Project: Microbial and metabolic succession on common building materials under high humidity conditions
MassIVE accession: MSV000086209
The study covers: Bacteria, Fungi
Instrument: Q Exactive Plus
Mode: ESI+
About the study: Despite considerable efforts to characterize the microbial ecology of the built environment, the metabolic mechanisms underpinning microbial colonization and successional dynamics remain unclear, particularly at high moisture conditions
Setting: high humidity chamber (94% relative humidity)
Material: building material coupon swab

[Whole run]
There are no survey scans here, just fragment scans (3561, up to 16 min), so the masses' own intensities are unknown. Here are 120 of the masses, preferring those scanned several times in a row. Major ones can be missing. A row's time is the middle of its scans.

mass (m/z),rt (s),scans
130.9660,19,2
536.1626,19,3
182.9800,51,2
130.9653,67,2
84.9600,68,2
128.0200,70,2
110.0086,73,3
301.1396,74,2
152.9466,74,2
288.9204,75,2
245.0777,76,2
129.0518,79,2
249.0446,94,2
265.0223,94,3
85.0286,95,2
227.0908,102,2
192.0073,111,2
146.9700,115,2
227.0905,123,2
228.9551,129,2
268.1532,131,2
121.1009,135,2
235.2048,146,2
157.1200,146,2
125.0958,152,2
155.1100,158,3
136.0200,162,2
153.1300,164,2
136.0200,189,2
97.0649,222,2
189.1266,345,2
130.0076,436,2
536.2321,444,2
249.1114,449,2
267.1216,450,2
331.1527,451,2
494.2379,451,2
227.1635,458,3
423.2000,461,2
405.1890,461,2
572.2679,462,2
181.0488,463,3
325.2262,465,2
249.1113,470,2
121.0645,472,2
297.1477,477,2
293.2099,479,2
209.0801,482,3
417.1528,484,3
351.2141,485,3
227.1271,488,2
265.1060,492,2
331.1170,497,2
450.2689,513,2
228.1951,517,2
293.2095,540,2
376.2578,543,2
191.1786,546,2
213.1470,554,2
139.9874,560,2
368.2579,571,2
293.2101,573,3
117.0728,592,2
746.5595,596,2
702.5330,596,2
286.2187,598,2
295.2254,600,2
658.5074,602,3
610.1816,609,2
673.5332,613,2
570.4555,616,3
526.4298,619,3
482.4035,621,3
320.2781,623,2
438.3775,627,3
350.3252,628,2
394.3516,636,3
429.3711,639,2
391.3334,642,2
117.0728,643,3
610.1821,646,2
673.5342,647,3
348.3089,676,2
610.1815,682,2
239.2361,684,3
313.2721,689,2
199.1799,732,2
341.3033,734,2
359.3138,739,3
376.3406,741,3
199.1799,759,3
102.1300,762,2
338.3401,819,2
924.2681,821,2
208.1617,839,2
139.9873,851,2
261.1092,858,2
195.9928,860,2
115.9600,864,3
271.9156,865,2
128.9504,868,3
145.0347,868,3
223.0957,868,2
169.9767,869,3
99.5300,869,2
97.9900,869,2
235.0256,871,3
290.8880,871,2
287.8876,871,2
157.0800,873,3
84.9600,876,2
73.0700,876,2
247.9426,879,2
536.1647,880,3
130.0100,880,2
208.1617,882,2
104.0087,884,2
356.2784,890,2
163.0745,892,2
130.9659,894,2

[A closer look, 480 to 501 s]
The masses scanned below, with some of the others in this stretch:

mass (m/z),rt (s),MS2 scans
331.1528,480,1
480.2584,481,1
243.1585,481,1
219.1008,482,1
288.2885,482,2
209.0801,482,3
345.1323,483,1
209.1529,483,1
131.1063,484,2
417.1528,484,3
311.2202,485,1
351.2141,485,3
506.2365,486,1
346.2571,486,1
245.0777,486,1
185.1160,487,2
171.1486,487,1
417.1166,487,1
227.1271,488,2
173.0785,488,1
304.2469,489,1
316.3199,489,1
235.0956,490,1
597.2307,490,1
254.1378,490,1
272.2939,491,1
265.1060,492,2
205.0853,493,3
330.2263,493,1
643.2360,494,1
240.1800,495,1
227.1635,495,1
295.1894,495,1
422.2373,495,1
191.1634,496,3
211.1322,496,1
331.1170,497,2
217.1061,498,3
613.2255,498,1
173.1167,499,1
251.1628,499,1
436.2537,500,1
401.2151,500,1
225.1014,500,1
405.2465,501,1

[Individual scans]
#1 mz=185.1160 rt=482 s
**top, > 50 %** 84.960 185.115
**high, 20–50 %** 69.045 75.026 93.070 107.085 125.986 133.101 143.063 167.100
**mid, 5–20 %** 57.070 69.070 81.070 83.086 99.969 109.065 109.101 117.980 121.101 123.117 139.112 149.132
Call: Neutral losses: CH2O2 to 139.112, CH2O2 + H2O to 121.101. By mass alone: 133.101 C10H13+, 121.101 C9H13+, 107.085 C8H11+, 93.070 C7H9+, 81.070 C6H9+.

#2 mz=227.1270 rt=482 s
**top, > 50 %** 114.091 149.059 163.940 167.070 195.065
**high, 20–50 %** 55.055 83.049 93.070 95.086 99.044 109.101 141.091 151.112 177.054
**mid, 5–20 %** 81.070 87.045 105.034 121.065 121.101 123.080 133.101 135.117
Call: Neutral losses: C5H8O4 to 95.086, C6H10O4 to 81.070. Likely formula C12H18O4 ([M+H]+, ion C12H19O4+). Estimated probability 0.74.

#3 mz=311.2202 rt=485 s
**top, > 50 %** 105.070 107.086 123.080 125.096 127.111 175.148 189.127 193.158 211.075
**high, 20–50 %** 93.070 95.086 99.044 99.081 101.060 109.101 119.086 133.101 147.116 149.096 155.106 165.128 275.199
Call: Fragment formulas: 193.158 C13H21O+, 175.148 C13H19+, 127.111 C8H15O+, 125.096 C8H13O+, 123.080 C8H11O+, 107.086 C8H11+. Ion formula C18H31O4+; adduct and structure open. Estimated probability 1.00.

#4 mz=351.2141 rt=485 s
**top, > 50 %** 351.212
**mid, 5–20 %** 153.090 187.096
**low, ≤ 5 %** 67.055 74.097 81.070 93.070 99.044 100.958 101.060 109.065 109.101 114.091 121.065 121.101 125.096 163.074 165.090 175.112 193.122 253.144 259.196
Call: By mass alone: 121.101 C9H13+, 109.065 C7H9O+, 99.044 C5H7O2+, 93.070 C7H9+, 74.097 C4H12N+.

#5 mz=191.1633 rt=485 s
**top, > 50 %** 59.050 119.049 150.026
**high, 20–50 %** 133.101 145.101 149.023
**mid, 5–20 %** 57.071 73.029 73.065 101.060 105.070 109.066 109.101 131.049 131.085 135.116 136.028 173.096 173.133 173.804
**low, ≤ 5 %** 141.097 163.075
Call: Ion formula probably C10H23O3+. Some main peaks are unassigned, so the spectrum may be mixed.

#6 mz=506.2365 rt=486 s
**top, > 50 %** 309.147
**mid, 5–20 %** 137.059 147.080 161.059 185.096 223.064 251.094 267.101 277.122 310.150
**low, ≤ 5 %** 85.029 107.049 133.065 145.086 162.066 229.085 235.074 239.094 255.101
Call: Likely formula C26H32O9 ([M+NH4]+, ion C26H36NO9+). Estimated probability 0.94.

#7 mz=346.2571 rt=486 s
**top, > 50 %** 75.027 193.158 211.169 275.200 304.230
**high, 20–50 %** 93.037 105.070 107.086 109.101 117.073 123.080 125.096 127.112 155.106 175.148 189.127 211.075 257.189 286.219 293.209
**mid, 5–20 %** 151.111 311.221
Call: Neutral losses: H2O + NH3 to 311.221. By mass alone: 109.101 C8H13+, 107.086 C8H11+, 105.070 C8H9+.

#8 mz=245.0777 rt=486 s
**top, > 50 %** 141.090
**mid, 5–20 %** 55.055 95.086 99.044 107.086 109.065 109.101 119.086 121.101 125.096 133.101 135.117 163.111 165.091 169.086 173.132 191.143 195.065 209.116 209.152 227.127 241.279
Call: Ion formula probably C12H14NaO4+. Estimated probability 0.86.
Ranked candidates for C12H14O4 [M+Na]+: 21% dimecrotic acid, COc1ccc(C(C)=CC(=O)O)c(OC)c1; 79% none of these

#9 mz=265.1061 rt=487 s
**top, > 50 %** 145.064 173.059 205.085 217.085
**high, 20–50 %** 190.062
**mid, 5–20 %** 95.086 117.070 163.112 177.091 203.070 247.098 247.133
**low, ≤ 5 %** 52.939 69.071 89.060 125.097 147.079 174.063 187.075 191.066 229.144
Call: Assigned product ions: 217.085 C13H13O3+, 205.085 C12H13O3+, 173.059 C11H9O2+, 145.064 C10H9O+. Ion formula C14H17O5+; adduct and structure open. Estimated probability 1.00.

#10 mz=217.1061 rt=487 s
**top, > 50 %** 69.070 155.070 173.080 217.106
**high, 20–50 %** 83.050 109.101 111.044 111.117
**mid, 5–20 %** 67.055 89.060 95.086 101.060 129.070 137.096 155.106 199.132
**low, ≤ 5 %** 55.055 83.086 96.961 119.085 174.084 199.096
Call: Likely formula C10H16O5 ([M+H]+, ion C10H17O5+). Estimated probability 0.85.

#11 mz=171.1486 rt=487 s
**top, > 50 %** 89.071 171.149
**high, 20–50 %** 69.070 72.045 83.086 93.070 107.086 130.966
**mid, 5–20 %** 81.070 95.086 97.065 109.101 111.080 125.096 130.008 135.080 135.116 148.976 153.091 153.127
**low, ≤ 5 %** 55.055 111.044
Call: Tentatively 3-Cyclohexyl-1,1-dimethylurea, CN(C)C(=O)NC1CCCCC1 or a related isomer (C9H18N2O, [M+H]+). Estimated probability 0.53.
Ranked candidates for C9H18N2O [M+H]+: 40% 3-Cyclohexyl-1,1-dimethylurea, CN(C)C(=O)NC1CCCCC1; 60% none of these

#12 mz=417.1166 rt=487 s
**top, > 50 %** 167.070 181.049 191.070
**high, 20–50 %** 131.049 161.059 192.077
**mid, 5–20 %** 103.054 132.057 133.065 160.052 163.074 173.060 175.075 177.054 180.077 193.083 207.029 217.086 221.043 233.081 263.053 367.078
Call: Fragment formulas: 191.070 C11H11O3+, 181.049 C9H9O4+, 167.070 C9H11O3+, 161.059 C10H9O2+. Tentatively Cleomiscosin C, COc1cc(C2Oc3c(OC)cc4ccc(=O)oc4c3OC2CO)cc(OC)c1O or a related isomer (C21H20O9, [M+H]+). Estimated probability 0.52.
Ranked candidates for C21H20O9 [M+H]+: 16% Cleomiscosin C, COc1cc(C2Oc3c(OC)cc4ccc(=O)oc4c3OC2CO)cc(OC)c1O; 4% Aleuritin, COc1cc(C2Oc3c(OC)cc4oc(=O)ccc4c3OC2CO)cc(OC)c1O; 4% Clemiscosin D, COc1cc(C2Oc3c(c(OC)cc4ccc(=O)oc34)OC2CO)cc(OC)c1O; 76% none of these

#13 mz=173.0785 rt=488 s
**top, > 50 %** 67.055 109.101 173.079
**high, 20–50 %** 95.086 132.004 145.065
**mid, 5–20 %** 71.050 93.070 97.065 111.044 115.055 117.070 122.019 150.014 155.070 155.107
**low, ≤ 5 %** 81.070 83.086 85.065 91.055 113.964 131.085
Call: Fragments: 97.065 C6H9O+, 67.055 C5H7+. Ion formula probably C6H14NaO4+.

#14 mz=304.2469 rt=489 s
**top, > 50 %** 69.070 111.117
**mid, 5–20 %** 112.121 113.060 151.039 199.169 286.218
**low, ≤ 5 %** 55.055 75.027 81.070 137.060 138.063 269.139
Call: Assigned product ions: 199.169 C12H23O2+, 113.060 C6H9O2+, 111.117 C8H15+, 69.070 C5H9+. Likely 2,2,4-Trimethyl-1,3-pentadienol diisobutyrate, CC(C)C(=O)OCC(C)(C)C(OC(=O)C(C)C)C(C)C (C16H30O4, [M+NH4]+). Estimated probability 0.87.
Ranked candidates for C16H30O4 [M+NH4]+: 87% 2,2,4-Trimethyl-1,3-pentadienol diisobutyrate, CC(C)C(=O)OCC(C)(C)C(OC(=O)C(C)C)C(C)C; 13% none of these

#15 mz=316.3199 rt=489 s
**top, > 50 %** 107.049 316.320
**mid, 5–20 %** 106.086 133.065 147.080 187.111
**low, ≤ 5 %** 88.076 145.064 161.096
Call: Ion formula C19H42NO2+; adduct and structure open.

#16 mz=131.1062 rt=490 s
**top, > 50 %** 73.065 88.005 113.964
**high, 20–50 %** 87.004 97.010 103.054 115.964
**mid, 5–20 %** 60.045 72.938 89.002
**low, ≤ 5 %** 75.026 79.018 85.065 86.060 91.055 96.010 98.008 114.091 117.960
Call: Peaks explained: 85.065 C5H9O+, 73.065 C4H9O+. Likely formula C7H14O2 ([M+H]+, ion C7H15O2+). Some main peaks are unassigned, so the spectrum may be mixed.

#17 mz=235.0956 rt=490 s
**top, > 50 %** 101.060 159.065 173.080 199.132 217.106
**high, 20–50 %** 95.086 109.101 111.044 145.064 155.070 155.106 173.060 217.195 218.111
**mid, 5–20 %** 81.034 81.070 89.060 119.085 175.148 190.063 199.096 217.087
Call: Neutral losses: H2O to 217.087. Likely formula C13H14O4 ([M+H]+, ion C13H15O4+).

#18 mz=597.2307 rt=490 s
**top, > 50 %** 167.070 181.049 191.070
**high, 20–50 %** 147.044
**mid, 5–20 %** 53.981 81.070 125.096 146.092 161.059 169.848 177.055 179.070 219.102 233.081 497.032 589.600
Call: Likely formula C32H36O11 ([M+H]+, ion C32H37O11+). Estimated probability 0.75.

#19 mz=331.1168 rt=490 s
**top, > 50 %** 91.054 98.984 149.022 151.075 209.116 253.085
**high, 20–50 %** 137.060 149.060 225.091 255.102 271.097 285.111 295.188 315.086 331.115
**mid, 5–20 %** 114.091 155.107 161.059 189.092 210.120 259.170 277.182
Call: Neutral losses: CH2O2 to 285.111, C2H4O2 to 271.097. Peaks explained: 253.085 C16H13O3+, 151.075 C9H11O2+, 91.054 C7H7+. Likely formula C18H18O6 ([M+H]+, ion C18H19O6+). Estimated probability 0.79.
Ranked candidates for C18H18O6 [M+H]+: 11% 3,4-bis(4-hydroxy-3-methoxyphenyl)oxolan-2-one, COc1cc(C2COC(=O)C2c2ccc(O)c(OC)c2)ccc1O; 89% none of these

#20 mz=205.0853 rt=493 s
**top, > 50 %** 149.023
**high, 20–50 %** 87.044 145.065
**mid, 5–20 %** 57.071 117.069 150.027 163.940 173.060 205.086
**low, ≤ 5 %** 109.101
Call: Ion formula C12H13O3+; adduct and structure open. Estimated probability 1.00.

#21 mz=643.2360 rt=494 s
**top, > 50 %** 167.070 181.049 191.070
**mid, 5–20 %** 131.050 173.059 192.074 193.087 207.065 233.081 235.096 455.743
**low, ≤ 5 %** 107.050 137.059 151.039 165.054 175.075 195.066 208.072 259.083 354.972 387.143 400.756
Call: Tentative: HDPP-syringaresinol (C33H38O13, [M+H]+), COc1cc(C(=O)C(CO)Oc2c(OC)cc(C3OCC4C(c5cc(OC)c(O)c(OC)c5)OCC34)cc2OC)cc(OC)c1O, or a close isomer.

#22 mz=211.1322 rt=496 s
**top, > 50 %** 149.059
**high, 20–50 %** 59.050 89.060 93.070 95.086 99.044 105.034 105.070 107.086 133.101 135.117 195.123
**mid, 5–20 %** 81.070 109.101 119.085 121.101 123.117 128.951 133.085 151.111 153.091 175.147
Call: Ion formula C12H19O3+; adduct and structure open. Estimated probability 1.00.

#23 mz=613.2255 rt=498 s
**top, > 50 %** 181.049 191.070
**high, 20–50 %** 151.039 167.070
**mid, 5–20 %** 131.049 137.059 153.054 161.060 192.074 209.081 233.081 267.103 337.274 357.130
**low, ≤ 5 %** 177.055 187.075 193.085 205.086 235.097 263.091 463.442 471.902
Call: Assigned ions: 191.070 C11H11O3+, 181.049 C9H9O4+, 167.070 C9H11O3+, 151.039 C8H7O3+. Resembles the [M+H]+ spectrum of HDPP-syringaresinol (COc1cc(C(=O)C(CO)Oc2c(OC)cc(C3OCC4C(c5cc(OC)c(O)c(OC)c5)OCC34)cc2OC)cc(OC)c1O, m/z 643.2385); the precursor differs by -CH2O. That gives C32H36O12 ([M+H]+). Treat the relationship as a lead only.

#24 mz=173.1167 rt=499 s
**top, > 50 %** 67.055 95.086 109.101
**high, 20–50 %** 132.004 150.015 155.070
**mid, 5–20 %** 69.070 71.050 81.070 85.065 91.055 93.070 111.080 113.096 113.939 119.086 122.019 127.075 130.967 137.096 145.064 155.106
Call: Ion formula C9H17O3+; adduct and structure open. Estimated probability 1.00.

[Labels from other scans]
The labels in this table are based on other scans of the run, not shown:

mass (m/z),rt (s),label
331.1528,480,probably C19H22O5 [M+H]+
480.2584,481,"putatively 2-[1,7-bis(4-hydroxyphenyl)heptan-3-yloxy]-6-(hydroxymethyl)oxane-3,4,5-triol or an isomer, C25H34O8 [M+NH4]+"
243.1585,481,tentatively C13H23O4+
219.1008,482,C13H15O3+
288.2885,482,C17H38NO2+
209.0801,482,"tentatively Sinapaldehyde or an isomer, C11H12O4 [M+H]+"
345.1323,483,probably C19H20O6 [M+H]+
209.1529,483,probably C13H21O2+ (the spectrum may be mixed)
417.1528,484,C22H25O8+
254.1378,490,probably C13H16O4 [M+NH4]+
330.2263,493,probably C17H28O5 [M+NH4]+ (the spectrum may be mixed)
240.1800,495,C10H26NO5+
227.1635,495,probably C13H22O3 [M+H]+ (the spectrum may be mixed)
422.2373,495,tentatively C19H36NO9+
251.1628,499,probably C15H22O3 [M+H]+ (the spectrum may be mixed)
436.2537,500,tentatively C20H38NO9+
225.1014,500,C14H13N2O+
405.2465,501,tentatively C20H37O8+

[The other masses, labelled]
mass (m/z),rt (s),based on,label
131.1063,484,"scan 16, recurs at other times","probably C7H14O2 [M+H]+ (the spectrum may be mixed) (perhaps background, or a peak's tail)"
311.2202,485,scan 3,C18H31O4+
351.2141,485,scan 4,unassigned
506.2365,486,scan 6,probably C26H32O9 [M+NH4]+
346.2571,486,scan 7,unassigned
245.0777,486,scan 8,tentatively C12H14NaO4+
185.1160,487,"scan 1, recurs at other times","unassigned (perhaps background, or a peak's tail)"
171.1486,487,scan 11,"tentatively 3-Cyclohexyl-1,1-dimethylurea or an isomer, C9H18N2O [M+H]+"
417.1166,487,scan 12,"tentatively Cleomiscosin C or an isomer, C21H20O9 [M+H]+"
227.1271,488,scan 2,probably C12H18O4 [M+H]+
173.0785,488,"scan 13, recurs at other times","tentatively C6H14NaO4+ (perhaps background, or a peak's tail)"
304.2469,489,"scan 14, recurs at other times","likely 2,2,4-Trimethyl-1,3-pentadienol diisobutyrate, C16H30O4 [M+NH4]+, usually a lab contaminant (perhaps background, or a peak's tail)"
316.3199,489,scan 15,probably C19H42NO2+
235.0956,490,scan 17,probably C13H14O4 [M+H]+
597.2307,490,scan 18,probably C32H36O11 [M+H]+
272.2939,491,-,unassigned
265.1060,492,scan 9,C14H17O5+
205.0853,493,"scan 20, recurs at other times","C12H13O3+ (perhaps background, or a peak's tail)"
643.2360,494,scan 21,"tentatively HDPP-syringaresinol or an isomer, C33H38O13 [M+H]+"
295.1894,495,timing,probably [M+H-H2O]+ of the molecule that gives 330.2263 (C17H28O5)
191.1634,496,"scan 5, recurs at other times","tentatively C10H23O3+ (the spectrum may be mixed) (perhaps background, or a peak's tail)"
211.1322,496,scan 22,C12H19O3+
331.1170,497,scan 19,probably C18H18O6 [M+H]+
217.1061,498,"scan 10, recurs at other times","probably C10H16O5 [M+H]+ (perhaps background, or a peak's tail)"
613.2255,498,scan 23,probably C32H36O12 [M+H]+
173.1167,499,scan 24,C9H17O3+
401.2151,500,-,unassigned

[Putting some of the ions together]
- At 493 s, 2 masses probably come from one molecule, C17H28O5: 330.2263 [M+NH4]+ and 295.1894 [M+H-H2O]+.